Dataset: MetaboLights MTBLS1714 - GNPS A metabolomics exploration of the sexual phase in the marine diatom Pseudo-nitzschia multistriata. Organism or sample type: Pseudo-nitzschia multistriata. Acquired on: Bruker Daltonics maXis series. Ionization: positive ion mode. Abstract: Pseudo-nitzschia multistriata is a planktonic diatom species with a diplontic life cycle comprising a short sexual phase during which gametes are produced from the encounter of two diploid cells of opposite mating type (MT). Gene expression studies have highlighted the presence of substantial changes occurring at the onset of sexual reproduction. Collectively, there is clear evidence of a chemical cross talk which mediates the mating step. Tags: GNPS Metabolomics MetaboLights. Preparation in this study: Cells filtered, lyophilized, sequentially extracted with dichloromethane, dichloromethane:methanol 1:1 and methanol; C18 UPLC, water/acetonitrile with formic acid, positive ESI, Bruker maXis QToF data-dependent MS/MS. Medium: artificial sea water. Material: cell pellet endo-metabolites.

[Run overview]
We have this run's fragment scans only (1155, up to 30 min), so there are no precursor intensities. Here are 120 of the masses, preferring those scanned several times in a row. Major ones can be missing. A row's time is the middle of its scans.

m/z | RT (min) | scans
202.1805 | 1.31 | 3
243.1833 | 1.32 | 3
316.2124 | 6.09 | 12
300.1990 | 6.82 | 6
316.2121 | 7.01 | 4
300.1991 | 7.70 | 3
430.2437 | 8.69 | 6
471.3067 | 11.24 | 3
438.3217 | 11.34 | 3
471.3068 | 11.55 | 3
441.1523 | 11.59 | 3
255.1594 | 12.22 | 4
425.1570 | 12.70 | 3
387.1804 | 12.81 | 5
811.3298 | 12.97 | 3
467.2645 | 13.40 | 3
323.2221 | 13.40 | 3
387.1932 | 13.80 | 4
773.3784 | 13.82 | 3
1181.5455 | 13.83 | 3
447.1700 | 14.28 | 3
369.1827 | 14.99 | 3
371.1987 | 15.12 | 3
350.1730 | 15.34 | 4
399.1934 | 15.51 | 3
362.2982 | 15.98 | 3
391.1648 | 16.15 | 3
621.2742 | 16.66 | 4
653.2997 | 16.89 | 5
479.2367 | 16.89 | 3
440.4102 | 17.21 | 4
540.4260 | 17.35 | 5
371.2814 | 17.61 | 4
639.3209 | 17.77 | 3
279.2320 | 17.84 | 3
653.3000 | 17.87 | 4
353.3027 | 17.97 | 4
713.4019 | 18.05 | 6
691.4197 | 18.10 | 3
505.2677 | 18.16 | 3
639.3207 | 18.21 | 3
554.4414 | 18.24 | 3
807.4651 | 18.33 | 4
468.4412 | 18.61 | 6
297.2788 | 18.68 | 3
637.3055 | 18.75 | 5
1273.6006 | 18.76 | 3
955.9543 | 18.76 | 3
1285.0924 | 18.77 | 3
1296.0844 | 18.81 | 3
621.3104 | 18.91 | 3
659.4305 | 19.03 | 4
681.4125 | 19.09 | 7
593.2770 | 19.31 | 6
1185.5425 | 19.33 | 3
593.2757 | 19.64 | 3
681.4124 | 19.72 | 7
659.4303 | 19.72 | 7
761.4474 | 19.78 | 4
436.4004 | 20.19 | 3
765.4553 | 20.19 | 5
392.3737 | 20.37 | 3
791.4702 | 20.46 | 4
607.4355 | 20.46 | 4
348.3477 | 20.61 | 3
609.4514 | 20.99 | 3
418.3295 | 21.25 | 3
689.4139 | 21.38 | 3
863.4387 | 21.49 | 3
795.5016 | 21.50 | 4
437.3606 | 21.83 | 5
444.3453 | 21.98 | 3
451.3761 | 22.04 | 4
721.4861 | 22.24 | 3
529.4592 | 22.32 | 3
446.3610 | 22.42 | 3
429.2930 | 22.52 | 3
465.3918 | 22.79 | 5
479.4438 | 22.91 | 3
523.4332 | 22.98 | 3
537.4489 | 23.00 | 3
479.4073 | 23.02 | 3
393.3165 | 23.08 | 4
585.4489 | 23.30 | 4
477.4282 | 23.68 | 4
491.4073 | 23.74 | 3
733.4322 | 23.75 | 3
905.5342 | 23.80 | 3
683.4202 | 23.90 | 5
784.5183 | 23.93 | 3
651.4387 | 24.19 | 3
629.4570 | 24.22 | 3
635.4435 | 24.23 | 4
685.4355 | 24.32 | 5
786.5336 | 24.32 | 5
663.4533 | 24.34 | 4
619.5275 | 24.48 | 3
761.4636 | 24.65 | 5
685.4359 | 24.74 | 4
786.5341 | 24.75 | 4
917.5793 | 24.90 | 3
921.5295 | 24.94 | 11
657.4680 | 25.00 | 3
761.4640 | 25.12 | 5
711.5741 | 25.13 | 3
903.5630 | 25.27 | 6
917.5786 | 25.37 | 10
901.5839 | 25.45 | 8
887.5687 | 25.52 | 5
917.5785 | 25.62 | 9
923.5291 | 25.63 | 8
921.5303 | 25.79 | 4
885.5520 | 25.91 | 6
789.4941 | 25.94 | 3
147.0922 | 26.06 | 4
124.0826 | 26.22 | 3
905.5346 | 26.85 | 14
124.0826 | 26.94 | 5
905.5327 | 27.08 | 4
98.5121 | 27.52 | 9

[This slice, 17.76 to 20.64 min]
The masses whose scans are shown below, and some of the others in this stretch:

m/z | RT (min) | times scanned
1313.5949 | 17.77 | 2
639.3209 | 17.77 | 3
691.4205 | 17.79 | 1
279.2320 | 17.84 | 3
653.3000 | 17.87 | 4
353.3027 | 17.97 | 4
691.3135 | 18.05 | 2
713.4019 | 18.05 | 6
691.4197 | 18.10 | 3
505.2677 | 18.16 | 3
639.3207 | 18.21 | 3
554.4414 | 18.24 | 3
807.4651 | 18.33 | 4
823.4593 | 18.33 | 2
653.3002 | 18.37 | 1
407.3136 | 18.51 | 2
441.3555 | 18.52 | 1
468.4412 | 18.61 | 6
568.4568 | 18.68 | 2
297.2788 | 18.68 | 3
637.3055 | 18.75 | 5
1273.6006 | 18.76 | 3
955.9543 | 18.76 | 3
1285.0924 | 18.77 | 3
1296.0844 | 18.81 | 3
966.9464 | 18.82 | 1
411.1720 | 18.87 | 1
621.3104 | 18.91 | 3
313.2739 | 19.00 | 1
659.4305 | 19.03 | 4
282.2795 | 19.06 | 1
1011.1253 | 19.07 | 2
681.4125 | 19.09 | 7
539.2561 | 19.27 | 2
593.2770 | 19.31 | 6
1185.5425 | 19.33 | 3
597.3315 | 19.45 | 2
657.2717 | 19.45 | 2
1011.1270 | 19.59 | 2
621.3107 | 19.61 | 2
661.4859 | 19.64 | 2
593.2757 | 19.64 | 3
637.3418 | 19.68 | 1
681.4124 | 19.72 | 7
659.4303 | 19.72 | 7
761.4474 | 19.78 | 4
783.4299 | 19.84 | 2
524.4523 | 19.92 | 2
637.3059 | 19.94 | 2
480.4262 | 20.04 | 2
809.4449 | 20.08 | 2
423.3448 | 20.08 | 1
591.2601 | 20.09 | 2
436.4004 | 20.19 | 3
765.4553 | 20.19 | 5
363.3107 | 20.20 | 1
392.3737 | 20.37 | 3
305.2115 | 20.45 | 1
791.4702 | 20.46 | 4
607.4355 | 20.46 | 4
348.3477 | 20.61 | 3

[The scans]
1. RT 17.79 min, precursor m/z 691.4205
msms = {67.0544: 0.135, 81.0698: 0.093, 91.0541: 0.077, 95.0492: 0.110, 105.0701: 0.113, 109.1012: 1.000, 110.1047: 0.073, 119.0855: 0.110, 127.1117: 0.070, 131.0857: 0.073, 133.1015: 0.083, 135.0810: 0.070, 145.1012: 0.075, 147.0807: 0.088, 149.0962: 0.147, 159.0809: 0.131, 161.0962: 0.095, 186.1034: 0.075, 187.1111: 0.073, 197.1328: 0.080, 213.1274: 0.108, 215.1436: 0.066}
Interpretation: C42H59O8+; most likely C42H58O8 as [M+H]+. No structure assigned. Class: Prenol lipids.
Peaks:
215.1436: C15H19O+
213.1274: C15H17O+
197.1328: C15H17+
187.1111: C13H15O+
161.0962: C11H13O+
159.0809: C11H11O+
149.0962: C10H13O+
147.0807: C10H11O+
145.1012: C11H13+
135.0810: C9H11O+
133.1015: C10H13+
131.0857: C10H11+
127.1117: C8H15O+
119.0855: C9H11+
109.1012: C8H13+
105.0701: C8H9+
95.0492: C6H7O+
91.0541: C7H7+
81.0698: C6H9+
67.0544: C5H7+

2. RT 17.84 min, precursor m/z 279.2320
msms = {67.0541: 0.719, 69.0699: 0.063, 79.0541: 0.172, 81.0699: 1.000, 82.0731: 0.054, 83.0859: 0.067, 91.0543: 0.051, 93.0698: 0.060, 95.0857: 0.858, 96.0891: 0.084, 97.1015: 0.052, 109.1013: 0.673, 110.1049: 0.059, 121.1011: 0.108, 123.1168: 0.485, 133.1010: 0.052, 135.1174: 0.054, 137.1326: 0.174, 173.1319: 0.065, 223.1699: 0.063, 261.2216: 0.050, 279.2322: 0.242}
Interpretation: Composition C18H31O2+; not identified further. Class: Fatty Acyls.
Peaks:
279.2322: C18H31O2+ (precursor)
261.2216: C18H29O+ (H2O lost)
223.1699: C14H23O2+ (C4H8 lost)
137.1326: C10H17+
135.1174: C10H15+
133.1010: C10H13+
123.1168: C9H15+
121.1011: C9H13+
109.1013: C8H13+
97.1015: C7H13+
95.0857: C7H11+
93.0698: C7H9+
91.0543: C7H7+
83.0859: C6H11+
81.0699: C6H9+
79.0541: C6H7+
69.0699: C5H9+
67.0541: C5H7+

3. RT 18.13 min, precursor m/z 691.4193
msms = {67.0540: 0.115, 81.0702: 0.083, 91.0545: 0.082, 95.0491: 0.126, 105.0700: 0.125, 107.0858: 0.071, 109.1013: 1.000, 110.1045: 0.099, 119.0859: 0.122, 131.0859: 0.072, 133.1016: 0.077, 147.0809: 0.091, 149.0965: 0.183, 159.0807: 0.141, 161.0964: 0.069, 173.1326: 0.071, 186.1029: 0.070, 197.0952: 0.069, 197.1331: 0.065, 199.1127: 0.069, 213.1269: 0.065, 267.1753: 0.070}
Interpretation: C42H59O8+; most likely C42H58O8 as [M+H]+. No structure assigned. Class: Prenol lipids.
Peaks:
267.1753: C19H23O+
213.1269: C15H17O+
199.1127: C14H15O+
197.1331: C15H17+
173.1326: C13H17+
161.0964: C11H13O+
159.0807: C11H11O+
149.0965: C10H13O+
147.0809: C10H11O+
133.1016: C10H13+
131.0859: C10H11+
119.0859: C9H11+
109.1013: C8H13+
107.0858: C8H11+
105.0700: C8H9+
95.0491: C6H7O+
91.0545: C7H7+
81.0702: C6H9+
67.0540: C5H7+

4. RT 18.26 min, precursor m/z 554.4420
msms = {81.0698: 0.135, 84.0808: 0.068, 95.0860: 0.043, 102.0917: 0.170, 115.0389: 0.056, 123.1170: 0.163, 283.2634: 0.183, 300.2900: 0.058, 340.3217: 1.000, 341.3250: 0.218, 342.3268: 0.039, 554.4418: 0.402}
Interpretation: Composition C32H60NO6+; not identified further. Class: Fatty Acyls.
Peaks:
554.4418: C32H60NO6+ (precursor)
340.3217: C21H42NO2+
300.2900: C18H38NO2+
283.2634: C18H35O2+
123.1170: C9H15+
115.0389: C5H7O3+
102.0917: C5H12NO+
95.0860: C7H11+
84.0808: C5H10N+
81.0698: C6H9+

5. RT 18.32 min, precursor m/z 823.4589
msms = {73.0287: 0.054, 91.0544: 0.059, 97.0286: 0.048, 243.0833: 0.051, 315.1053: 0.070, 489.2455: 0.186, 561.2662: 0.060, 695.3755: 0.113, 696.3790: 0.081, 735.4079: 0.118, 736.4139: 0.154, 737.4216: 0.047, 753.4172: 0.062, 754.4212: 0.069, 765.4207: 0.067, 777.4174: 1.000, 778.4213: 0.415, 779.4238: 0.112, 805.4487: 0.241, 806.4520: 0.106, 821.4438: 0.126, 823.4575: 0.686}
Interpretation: Ion formula probably C42H67N2O14+.
Peaks:
823.4575: C42H67N2O14+ (precursor)
805.4487: C42H65N2O13+ (H2O lost)
777.4174: C40H61N2O13+ (C2H6O lost)
753.4172: C38H61N2O13+ (C4H6O lost)
737.4216: C38H61N2O12+ (C4H6O2 lost)
736.4139: C38H60N2O12+•
735.4079: C38H59N2O12+ (C4H8O2 lost)
695.3755: C35H55N2O12+
561.2662: C25H41N2O12+
489.2455: C22H37N2O10+
243.0833: C6H15N2O8+
97.0286: C5H5O2+
91.0544: C7H7+
73.0287: C3H5O2+

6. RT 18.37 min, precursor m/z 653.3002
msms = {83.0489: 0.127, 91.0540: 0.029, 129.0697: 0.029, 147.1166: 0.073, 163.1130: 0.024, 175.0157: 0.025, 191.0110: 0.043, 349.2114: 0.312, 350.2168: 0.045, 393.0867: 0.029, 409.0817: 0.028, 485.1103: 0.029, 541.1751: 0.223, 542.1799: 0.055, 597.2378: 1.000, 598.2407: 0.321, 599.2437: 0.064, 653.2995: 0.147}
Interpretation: Neutral losses: C4H8 to 597.2378. Small ions: 147.1166 C11H15+, 83.0489 C5H7O+. Formula: undetermined. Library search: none.

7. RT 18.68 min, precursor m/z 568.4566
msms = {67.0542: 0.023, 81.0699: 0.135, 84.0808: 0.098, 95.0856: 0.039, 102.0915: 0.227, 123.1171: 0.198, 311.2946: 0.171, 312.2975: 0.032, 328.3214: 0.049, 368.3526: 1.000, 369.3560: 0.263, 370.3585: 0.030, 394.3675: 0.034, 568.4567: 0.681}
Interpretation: C33H62NO6+; most likely C33H61NO6 as [M+H]+. No structure assigned. Class: Fatty Acyls.
Peaks:
568.4567: C33H62NO6+ (precursor)
368.3526: C23H46NO2+
328.3214: C20H42NO2+
311.2946: C20H39O2+
123.1171: C9H15+
102.0915: C5H12NO+
84.0808: C5H10N+
81.0699: C6H9+
Ranked candidates for C33H61NO6 [M+H]+:
0.22 CCCCCCCCCCCCCCCCCC(=O)OCCN1C(C)(C)CC(OC(=O)CCC(=O)O)CC1(C)C (in silico)
0.78 not listed

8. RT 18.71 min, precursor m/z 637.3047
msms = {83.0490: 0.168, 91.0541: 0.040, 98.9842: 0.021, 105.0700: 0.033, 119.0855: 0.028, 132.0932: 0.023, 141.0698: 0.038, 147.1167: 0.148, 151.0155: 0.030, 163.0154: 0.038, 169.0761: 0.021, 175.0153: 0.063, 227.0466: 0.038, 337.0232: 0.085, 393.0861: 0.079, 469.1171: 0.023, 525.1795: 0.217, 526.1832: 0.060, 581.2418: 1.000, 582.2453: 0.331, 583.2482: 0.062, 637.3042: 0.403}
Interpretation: Ion formula probably C33H51O8P2+.
Peaks:
637.3042: C33H51O8P2+ (precursor)
581.2418: C29H43O8P2+ (C4H8 lost)
525.1795: C25H35O8P2+
393.0861: C15H23O8P2+
337.0232: C11H15O8P2+
175.0153: C6H8O4P+
147.1167: C11H15+
91.0541: C7H7+
83.0490: C5H7O+
Ranked candidates for C33H50O8P2 [M+H]+:
0.48 CC(C)(C)c1ccc(OP2(=O)OCC3(CO2)COP(=O)(Oc2ccc(C(C)(C)C)cc2C(C)(C)C)OC3)c(C(C)(C)C)c1
0.52 not listed

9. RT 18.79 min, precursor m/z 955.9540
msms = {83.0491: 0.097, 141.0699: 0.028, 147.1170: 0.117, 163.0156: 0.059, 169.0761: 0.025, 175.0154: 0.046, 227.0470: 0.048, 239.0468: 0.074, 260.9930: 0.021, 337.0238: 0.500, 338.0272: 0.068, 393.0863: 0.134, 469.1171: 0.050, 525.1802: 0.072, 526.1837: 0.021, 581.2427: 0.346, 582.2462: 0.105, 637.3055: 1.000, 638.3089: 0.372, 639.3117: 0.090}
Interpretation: Small ions: 147.1170 C11H15+, 83.0491 C5H7O+. Formula: undetermined. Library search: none.

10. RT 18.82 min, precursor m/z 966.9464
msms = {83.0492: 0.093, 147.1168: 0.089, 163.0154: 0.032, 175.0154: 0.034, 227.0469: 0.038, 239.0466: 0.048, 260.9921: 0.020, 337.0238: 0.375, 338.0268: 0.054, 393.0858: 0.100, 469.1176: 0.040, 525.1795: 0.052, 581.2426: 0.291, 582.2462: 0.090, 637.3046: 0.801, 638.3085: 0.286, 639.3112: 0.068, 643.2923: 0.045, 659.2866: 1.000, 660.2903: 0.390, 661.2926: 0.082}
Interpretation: Small ions: 147.1168 C11H15+, 83.0492 C5H7O+. Formula: undetermined. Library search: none.

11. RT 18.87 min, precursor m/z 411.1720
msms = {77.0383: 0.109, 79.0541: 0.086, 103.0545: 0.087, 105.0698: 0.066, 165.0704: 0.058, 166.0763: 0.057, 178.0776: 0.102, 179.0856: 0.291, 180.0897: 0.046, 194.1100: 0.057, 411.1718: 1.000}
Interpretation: C24H28O4P+; most likely C24H27O4P as [M+H]+. No structure assigned. Class: Organic phosphoric acids and derivatives.
Peaks:
411.1718: C24H28O4P+ (precursor)
194.1100: C15H14+•
179.0856: C14H11+
178.0776: C14H10+•
165.0704: C13H9+
105.0698: C8H9+
103.0545: C8H7+
79.0541: C6H7+
77.0383: C6H5+
Ranked candidates for C24H27O4P [M+H]+:
0.27 tris(3,5-dimethylphenyl) phosphate, Cc1cc(C)cc(OP(=O)(Oc2cc(C)cc(C)c2)Oc2cc(C)cc(C)c2)c1
0.19 tris(2,4-dimethylphenyl) phosphate, Cc1ccc(OP(=O)(Oc2ccc(C)cc2C)Oc2ccc(C)cc2C)c(C)c1
0.09 tris(3,4-dimethylphenyl) phosphate, Cc1ccc(OP(=O)(Oc2ccc(C)c(C)c2)Oc2ccc(C)c(C)c2)cc1C
0.08 tris(2,6-dimethylphenyl) phosphate, Cc1cccc(C)c1OP(=O)(Oc1c(C)cccc1C)Oc1c(C)cccc1C
0.06 tris(2,5-dimethylphenyl) phosphate, Cc1ccc(C)c(OP(=O)(Oc2cc(C)ccc2C)Oc2cc(C)ccc2C)c1
0.31 not listed

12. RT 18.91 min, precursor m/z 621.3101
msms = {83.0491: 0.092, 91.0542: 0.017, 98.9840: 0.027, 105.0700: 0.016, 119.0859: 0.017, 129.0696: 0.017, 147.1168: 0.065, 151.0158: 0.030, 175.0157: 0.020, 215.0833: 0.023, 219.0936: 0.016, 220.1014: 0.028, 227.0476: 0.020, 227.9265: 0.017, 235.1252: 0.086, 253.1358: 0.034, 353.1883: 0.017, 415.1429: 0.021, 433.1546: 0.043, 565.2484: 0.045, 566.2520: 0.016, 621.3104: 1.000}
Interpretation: Neutral losses: C4H8 to 565.2484. Small ions: 147.1168 C11H15+, 129.0696 C10H9+, 119.0859 C9H11+, 105.0700 C8H9+, 91.0542 C7H7+, 83.0491 C5H7O+. Often a marker: 91.0542 (benzyl or tropylium); isomers are possible. Ranked ion formulas (unconfirmed): C33H51O7P2+ 0.16. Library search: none.

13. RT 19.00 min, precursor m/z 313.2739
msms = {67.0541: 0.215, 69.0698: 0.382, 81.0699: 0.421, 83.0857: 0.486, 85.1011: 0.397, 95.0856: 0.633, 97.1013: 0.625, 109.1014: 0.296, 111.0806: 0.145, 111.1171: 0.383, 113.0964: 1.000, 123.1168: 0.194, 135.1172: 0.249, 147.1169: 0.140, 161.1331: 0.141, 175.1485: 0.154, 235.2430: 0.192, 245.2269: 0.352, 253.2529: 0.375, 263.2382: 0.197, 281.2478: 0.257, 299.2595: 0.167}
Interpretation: Composition C19H37O3+; not identified further. Class: Fatty Acyls.
Peaks:
281.2478: C18H33O2+ (CH4O lost)
263.2382: C18H31O+
253.2529: C17H33O+ (C2H4O2 lost)
245.2269: C18H29+
235.2430: C17H31+ (C2H6O3 lost)
161.1331: C12H17+
147.1169: C11H15+
135.1172: C10H15+
123.1168: C9H15+
113.0964: C7H13O+
111.1171: C8H15+
111.0806: C7H11O+
109.1014: C8H13+
97.1013: C7H13+
95.0856: C7H11+
85.1011: C6H13+
83.0857: C6H11+
81.0699: C6H9+
69.0698: C5H9+
67.0541: C5H7+

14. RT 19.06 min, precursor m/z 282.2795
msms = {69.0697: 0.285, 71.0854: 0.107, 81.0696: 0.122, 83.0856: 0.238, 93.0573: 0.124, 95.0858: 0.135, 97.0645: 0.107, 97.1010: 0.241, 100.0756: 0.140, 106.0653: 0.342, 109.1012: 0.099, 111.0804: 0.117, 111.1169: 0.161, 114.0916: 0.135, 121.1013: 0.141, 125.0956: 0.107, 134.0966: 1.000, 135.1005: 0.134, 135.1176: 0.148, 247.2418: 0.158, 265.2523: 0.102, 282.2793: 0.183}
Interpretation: Composition C18H36NO+; not identified further. Class: Fatty Acyls.
Peaks:
282.2793: C18H36NO+ (precursor)
265.2523: C18H33O+ (NH3 lost)
247.2418: C18H31+ (H2O + NH3 lost)
135.1176: C10H15+
125.0956: C8H13O+
121.1013: C9H13+
114.0916: C6H12NO+
111.1169: C8H15+
111.0804: C7H11O+
109.1012: C8H13+
100.0756: C5H10NO+
97.1010: C7H13+
97.0645: C6H9O+
95.0858: C7H11+
83.0856: C6H11+
81.0696: C6H9+
71.0854: C5H11+
69.0697: C5H9+

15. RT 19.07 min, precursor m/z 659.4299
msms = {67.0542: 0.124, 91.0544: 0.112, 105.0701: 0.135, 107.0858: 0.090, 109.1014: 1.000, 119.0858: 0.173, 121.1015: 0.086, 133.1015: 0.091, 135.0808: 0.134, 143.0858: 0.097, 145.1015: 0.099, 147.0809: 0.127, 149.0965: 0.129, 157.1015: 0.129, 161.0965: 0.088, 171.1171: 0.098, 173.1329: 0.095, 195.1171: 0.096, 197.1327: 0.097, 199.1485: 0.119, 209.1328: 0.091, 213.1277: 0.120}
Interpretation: [M+H]+, C42H58O6, CC(=O)OC1CC(C)(C)C(=C=CC(C)=CC=CC(C)=CC=CC=C(C)C=CC=C(C)C(=O)CC23OC2(C)CC(O)CC3(C)C)C(C)(O)C1, Fucoxanthin [level 2].
Peaks:
213.1277: C15H17O+
209.1328: C16H17+
199.1485: C15H19+
197.1327: C15H17+
195.1171: C15H15+
173.1329: C13H17+
171.1171: C13H15+
161.0965: C11H13O+
157.1015: C12H13+
149.0965: C10H13O+
147.0809: C10H11O+
145.1015: C11H13+
143.0858: C11H11+
135.0808: C9H11O+
133.1015: C10H13+
121.1015: C9H13+
119.0858: C9H11+
109.1014: C8H13+
107.0858: C8H11+
105.0701: C8H9+
67.0542: C5H7+

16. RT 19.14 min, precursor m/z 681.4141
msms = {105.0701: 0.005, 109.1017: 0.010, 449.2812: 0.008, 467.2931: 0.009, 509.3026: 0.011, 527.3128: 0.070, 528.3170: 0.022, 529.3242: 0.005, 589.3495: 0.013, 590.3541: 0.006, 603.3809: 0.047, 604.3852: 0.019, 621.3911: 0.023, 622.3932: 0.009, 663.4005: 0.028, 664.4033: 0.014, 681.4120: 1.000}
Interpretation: Appears at about the same time as scan 15, and together they fit one molecule, C42H58O6, as [M+H]+ there and [M+Na]+ here. [M+Na]+ of C42H58O6, probably Fucoxanthin, CC(=O)OC1CC(C)(C)C(=C=CC(C)=CC=CC(C)=CC=CC=C(C)C=CC=C(C)C(=O)CC23OC2(C)CC(O)CC3(C)C)C(C)(O)C1. Class: Prenol lipids.
Peaks:
681.4120: C42H58NaO6+ (precursor)
621.3911: C40H54NaO4+ (C2H4O2 lost)
603.3809: C40H52NaO3+ (C2H6O3 lost)
589.3495: C35H50NaO6+ (C7H8 lost)
527.3128: C33H44NaO4+
509.3026: C33H42NaO3+
467.2931: C31H40NaO2+
449.2812: C31H38NaO+
109.1017: C8H13+
105.0701: C8H9+
Ranked candidates for C42H58O6 [M+Na]+:
0.81 Fucoxanthin, CC(=O)OC1CC(C)(C)C(=C=CC(C)=CC=CC(C)=CC=CC=C(C)C=CC=C(C)C(=O)CC23OC2(C)CC(O)CC3(C)C)C(C)(O)C1
0.03 CC(=O)OC1CC(C)(C)C2(C=CC(C)=CC=CC(C)=CC=CC=C(C)C=CC=C(C)C(=O)CC34OC3(C)CC(O)CC4(C)C)OC2(C)C1
0.16 not listed

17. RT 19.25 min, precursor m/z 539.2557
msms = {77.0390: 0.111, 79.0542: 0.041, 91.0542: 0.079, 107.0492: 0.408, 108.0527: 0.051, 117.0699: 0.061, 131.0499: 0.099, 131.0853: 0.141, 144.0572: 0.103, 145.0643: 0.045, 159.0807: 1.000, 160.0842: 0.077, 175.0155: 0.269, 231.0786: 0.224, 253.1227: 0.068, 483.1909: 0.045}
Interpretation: Small ions: 131.0853 C10H11+, 117.0699 C9H9+, 107.0492 C7H7O+, 91.0542 C7H7+, 77.0390 C6H5+. Ranked ion formulas (unconfirmed): C23H44N2O8PS+ 0.14. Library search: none.

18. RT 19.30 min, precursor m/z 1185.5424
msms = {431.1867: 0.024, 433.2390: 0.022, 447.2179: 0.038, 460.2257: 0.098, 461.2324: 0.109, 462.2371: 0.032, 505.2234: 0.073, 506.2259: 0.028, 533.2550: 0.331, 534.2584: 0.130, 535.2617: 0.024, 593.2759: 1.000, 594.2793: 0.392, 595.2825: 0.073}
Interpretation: Ion formula probably C70H73N8O10+. Much of the strong signal is not assigned to this ion.

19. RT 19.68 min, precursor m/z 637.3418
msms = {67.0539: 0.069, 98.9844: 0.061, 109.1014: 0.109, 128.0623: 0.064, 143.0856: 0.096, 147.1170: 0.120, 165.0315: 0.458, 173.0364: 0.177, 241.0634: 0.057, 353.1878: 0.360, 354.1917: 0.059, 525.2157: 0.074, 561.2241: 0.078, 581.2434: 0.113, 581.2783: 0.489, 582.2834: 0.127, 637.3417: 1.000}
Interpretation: Neutral losses: C4H8 to 581.2783. Ranked ion formulas (unconfirmed): C34H55O7P2+ 0.70. If right, neutral C34H54O7P2, [M+H]+. Assuming C34H55O7P2+: peaks explained: 581.2783 C30H47O7P2+, 525.2157 C26H39O7P2+, 353.1878 C19H30O4P+, 241.0634 C11H14O4P+, 173.0364 C7H10O3P+, 165.0315 C5H10O4P+, 147.1170 C11H15+, 143.0856 C11H11+, 109.1014 C8H13+, 98.9844 H4O4P+, 67.0539 C5H7+. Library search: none.

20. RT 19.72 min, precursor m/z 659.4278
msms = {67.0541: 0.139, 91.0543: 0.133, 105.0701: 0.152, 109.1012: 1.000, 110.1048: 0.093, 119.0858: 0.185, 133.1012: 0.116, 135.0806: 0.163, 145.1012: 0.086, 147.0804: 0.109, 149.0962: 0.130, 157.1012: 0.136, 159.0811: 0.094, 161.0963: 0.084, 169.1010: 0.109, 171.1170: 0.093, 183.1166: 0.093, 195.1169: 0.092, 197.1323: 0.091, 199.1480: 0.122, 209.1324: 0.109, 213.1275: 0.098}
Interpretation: [M+H]+ of C42H58O6; best candidate, uncertain: Fucoxanthin, CC(=O)OC1CC(C)(C)C(=C=CC(C)=CC=CC(C)=CC=CC=C(C)C=CC=C(C)C(=O)CC23OC2(C)CC(O)CC3(C)C)C(C)(O)C1. Class: Prenol lipids.
Peaks:
213.1275: C15H17O+
209.1324: C16H17+
199.1480: C15H19+
197.1323: C15H17+
195.1169: C15H15+
183.1166: C14H15+
171.1170: C13H15+
169.1010: C13H13+
161.0963: C11H13O+
159.0811: C11H11O+
157.1012: C12H13+
149.0962: C10H13O+
147.0804: C10H11O+
145.1012: C11H13+
135.0806: C9H11O+
133.1012: C10H13+
119.0858: C9H11+
109.1012: C8H13+
105.0701: C8H9+
91.0543: C7H7+
67.0541: C5H7+
Ranked candidates for C42H58O6 [M+H]+:
0.51 Fucoxanthin, CC(=O)OC1CC(C)(C)C(=C=CC(C)=CC=CC(C)=CC=CC=C(C)C=CC=C(C)C(=O)CC23OC2(C)CC(O)CC3(C)C)C(C)(O)C1
0.49 not listed

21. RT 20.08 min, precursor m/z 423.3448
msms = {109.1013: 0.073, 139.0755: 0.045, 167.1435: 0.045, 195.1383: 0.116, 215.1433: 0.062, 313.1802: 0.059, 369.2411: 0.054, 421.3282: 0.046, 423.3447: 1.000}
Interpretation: Ion formula probably C24H48NaO4+.
Peaks:
423.3447: C24H48NaO4+ (precursor)
195.1383: C12H19O2+
167.1435: C11H19O+
139.0755: C8H11O2+
109.1013: C8H13+

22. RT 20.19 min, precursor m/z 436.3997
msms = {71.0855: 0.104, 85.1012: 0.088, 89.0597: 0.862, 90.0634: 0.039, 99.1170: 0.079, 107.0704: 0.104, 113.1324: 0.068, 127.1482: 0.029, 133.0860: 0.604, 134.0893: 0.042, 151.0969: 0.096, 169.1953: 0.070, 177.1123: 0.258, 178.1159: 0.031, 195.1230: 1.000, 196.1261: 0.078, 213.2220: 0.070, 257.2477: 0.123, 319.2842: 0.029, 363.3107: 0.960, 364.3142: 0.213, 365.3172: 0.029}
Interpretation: C24H54NO5+; most likely C24H50O5 as [M+NH4]+. No structure assigned. Class: Organooxygen compounds.
Peaks:
363.3107: C20H43O5+ (C4H11N lost)
213.2220: C14H29O+
195.1230: C8H19O5+
169.1953: C12H25+
151.0969: C6H15O4+
113.1324: C8H17+
107.0704: C4H11O3+
99.1170: C7H15+
85.1012: C6H13+
71.0855: C5H11+

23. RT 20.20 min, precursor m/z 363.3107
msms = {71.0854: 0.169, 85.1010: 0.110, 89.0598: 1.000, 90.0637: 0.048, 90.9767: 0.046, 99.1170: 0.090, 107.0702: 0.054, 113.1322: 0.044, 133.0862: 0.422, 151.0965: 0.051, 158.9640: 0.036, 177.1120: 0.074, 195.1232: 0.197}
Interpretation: Composition C20H43O5+; not identified further. Class: Organooxygen compounds.
Peaks:
195.1232: C8H19O5+
151.0965: C6H15O4+
113.1322: C8H17+
107.0702: C4H11O3+
99.1170: C7H15+
85.1010: C6H13+
71.0854: C5H11+

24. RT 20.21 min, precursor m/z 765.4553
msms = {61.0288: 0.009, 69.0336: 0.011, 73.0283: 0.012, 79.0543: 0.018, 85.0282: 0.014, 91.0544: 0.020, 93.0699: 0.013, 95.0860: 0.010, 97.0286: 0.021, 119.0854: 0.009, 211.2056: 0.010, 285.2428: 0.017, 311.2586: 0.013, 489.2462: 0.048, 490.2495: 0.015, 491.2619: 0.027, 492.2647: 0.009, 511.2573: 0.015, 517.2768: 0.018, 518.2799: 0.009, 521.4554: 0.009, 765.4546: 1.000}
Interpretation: Small ions: 119.0854 C9H11+, 97.0286 C5H5O2+, 95.0860 C7H11+, 93.0699 C7H9+, 91.0544 C7H7+, 85.0282 C4H5O2+, 79.0543 C6H7+, 73.0283 C3H5O2+, 69.0336 C4H5O+, 61.0288 C2H5O2+. Often a marker: 91.0544 (benzyl or tropylium); isomers are possible. Formula: undetermined. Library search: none.

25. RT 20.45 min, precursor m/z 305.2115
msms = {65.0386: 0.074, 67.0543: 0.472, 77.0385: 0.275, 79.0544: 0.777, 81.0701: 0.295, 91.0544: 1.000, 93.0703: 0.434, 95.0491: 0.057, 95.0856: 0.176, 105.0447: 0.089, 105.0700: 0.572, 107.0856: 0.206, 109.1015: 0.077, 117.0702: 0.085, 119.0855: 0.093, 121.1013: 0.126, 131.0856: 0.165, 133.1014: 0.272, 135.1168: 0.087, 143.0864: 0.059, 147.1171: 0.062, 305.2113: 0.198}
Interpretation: Composition C19H29O3+; not identified further.
Peaks:
305.2113: C19H29O3+ (precursor)
147.1171: C11H15+
143.0864: C11H11+
135.1168: C10H15+
133.1014: C10H13+
131.0856: C10H11+
121.1013: C9H13+
119.0855: C9H11+
117.0702: C9H9+
109.1015: C8H13+
107.0856: C8H11+
105.0700: C8H9+
95.0856: C7H11+
95.0491: C6H7O+
93.0703: C7H9+
91.0544: C7H7+
81.0701: C6H9+
79.0544: C6H7+
77.0385: C6H5+
67.0543: C5H7+
65.0386: C5H5+

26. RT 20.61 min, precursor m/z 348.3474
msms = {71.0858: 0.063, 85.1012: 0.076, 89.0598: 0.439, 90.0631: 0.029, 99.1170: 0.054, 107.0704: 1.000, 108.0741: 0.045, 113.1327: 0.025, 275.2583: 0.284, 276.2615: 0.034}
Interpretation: C20H46NO3+; most likely C20H42O3 as [M+NH4]+. No structure assigned. Class: Organooxygen compounds.
Peaks:
275.2583: C16H35O3+ (C4H11N lost)
107.0704: C4H11O3+
99.1170: C7H15+
85.1012: C6H13+
71.0858: C5H11+

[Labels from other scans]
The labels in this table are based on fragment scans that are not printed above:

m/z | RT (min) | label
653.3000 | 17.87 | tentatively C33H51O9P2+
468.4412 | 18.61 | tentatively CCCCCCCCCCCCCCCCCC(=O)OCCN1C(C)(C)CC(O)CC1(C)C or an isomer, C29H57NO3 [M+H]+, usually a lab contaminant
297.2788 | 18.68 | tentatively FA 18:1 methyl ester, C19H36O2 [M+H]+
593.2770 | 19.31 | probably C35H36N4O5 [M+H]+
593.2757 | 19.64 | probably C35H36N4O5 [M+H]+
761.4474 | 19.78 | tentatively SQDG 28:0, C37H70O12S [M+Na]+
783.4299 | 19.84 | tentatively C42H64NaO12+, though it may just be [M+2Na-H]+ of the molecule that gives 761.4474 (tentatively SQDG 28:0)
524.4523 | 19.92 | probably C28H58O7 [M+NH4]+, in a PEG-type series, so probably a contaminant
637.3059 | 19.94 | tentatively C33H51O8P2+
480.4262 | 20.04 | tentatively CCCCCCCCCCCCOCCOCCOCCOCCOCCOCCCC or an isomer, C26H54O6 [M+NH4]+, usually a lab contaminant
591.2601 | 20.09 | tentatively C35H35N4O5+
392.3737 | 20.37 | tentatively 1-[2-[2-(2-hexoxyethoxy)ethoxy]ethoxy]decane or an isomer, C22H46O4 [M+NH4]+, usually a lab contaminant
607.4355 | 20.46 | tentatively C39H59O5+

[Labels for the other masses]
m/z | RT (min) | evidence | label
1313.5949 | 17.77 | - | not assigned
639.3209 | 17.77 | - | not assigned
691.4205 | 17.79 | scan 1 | probably C42H58O8 [M+H]+
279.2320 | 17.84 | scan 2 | C18H31O2+
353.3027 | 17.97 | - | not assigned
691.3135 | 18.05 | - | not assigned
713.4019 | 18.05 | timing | probably [M+Na]+ of the molecule that gives 691.4197 (C42H58O8)
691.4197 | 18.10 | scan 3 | probably C42H58O8 [M+H]+
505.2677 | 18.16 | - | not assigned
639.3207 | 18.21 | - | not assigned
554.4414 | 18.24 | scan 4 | C32H60NO6+
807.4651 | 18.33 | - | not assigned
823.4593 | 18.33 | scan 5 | tentatively C42H67N2O14+
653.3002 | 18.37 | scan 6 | not assigned
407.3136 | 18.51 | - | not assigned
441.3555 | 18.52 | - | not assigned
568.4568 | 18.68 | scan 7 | probably C33H61NO6 [M+H]+
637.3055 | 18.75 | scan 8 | tentatively C33H51O8P2+
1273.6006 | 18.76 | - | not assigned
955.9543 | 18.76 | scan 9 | not assigned
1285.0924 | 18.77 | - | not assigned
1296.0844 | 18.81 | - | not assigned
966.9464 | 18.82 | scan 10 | not assigned
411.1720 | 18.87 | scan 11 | probably C24H27O4P [M+H]+
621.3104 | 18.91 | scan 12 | not assigned
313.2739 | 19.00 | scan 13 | C19H37O3+
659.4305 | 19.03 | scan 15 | putatively Fucoxanthin, C42H58O6 [M+H]+
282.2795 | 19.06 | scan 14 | C18H36NO+
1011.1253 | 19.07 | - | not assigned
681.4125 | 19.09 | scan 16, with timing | probably [M+Na]+ of the molecule that gives 659.4305 (putatively Fucoxanthin)
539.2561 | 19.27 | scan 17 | not assigned
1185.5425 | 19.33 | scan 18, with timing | probably [2M+H]+ of the molecule that gives 593.2770 (C35H36N4O5)
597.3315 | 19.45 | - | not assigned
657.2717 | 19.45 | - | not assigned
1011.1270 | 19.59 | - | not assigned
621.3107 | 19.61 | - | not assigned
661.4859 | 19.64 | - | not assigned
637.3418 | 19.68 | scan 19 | not assigned
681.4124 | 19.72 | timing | probably [M+Na]+ of the molecule that gives 659.4303 (tentatively Fucoxanthin)
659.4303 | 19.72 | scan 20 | tentatively Fucoxanthin, C42H58O6 [M+H]+
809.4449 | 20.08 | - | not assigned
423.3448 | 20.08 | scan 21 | tentatively C24H48NaO4+
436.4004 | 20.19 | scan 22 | probably C24H50O5 [M+NH4]+, in a PEG-type series, so probably a contaminant
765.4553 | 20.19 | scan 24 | not assigned
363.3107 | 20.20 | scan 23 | C20H43O5+
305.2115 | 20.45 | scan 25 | C19H29O3+
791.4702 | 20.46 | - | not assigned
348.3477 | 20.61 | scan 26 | probably C20H42O3 [M+NH4]+, in a PEG-type series, so probably a contaminant

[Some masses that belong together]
- At 18.10 min, 2 masses probably come from one molecule, C42H58O8: 691.4197 [M+H]+ and 713.4019 [M+Na]+.
- At 19.03 min, 2 masses probably come from one molecule, putatively Fucoxanthin (C42H58O6): 659.4305 [M+H]+ and 681.4125 [M+Na]+.
- At 19.31 min, 2 masses probably come from one molecule, C35H36N4O5: 593.2770 [M+H]+ and 1185.5425 [2M+H]+.
- At 19.72 min, 2 masses probably come from one molecule, tentatively Fucoxanthin (C42H58O6): 659.4303 [M+H]+ and 681.4124 [M+Na]+.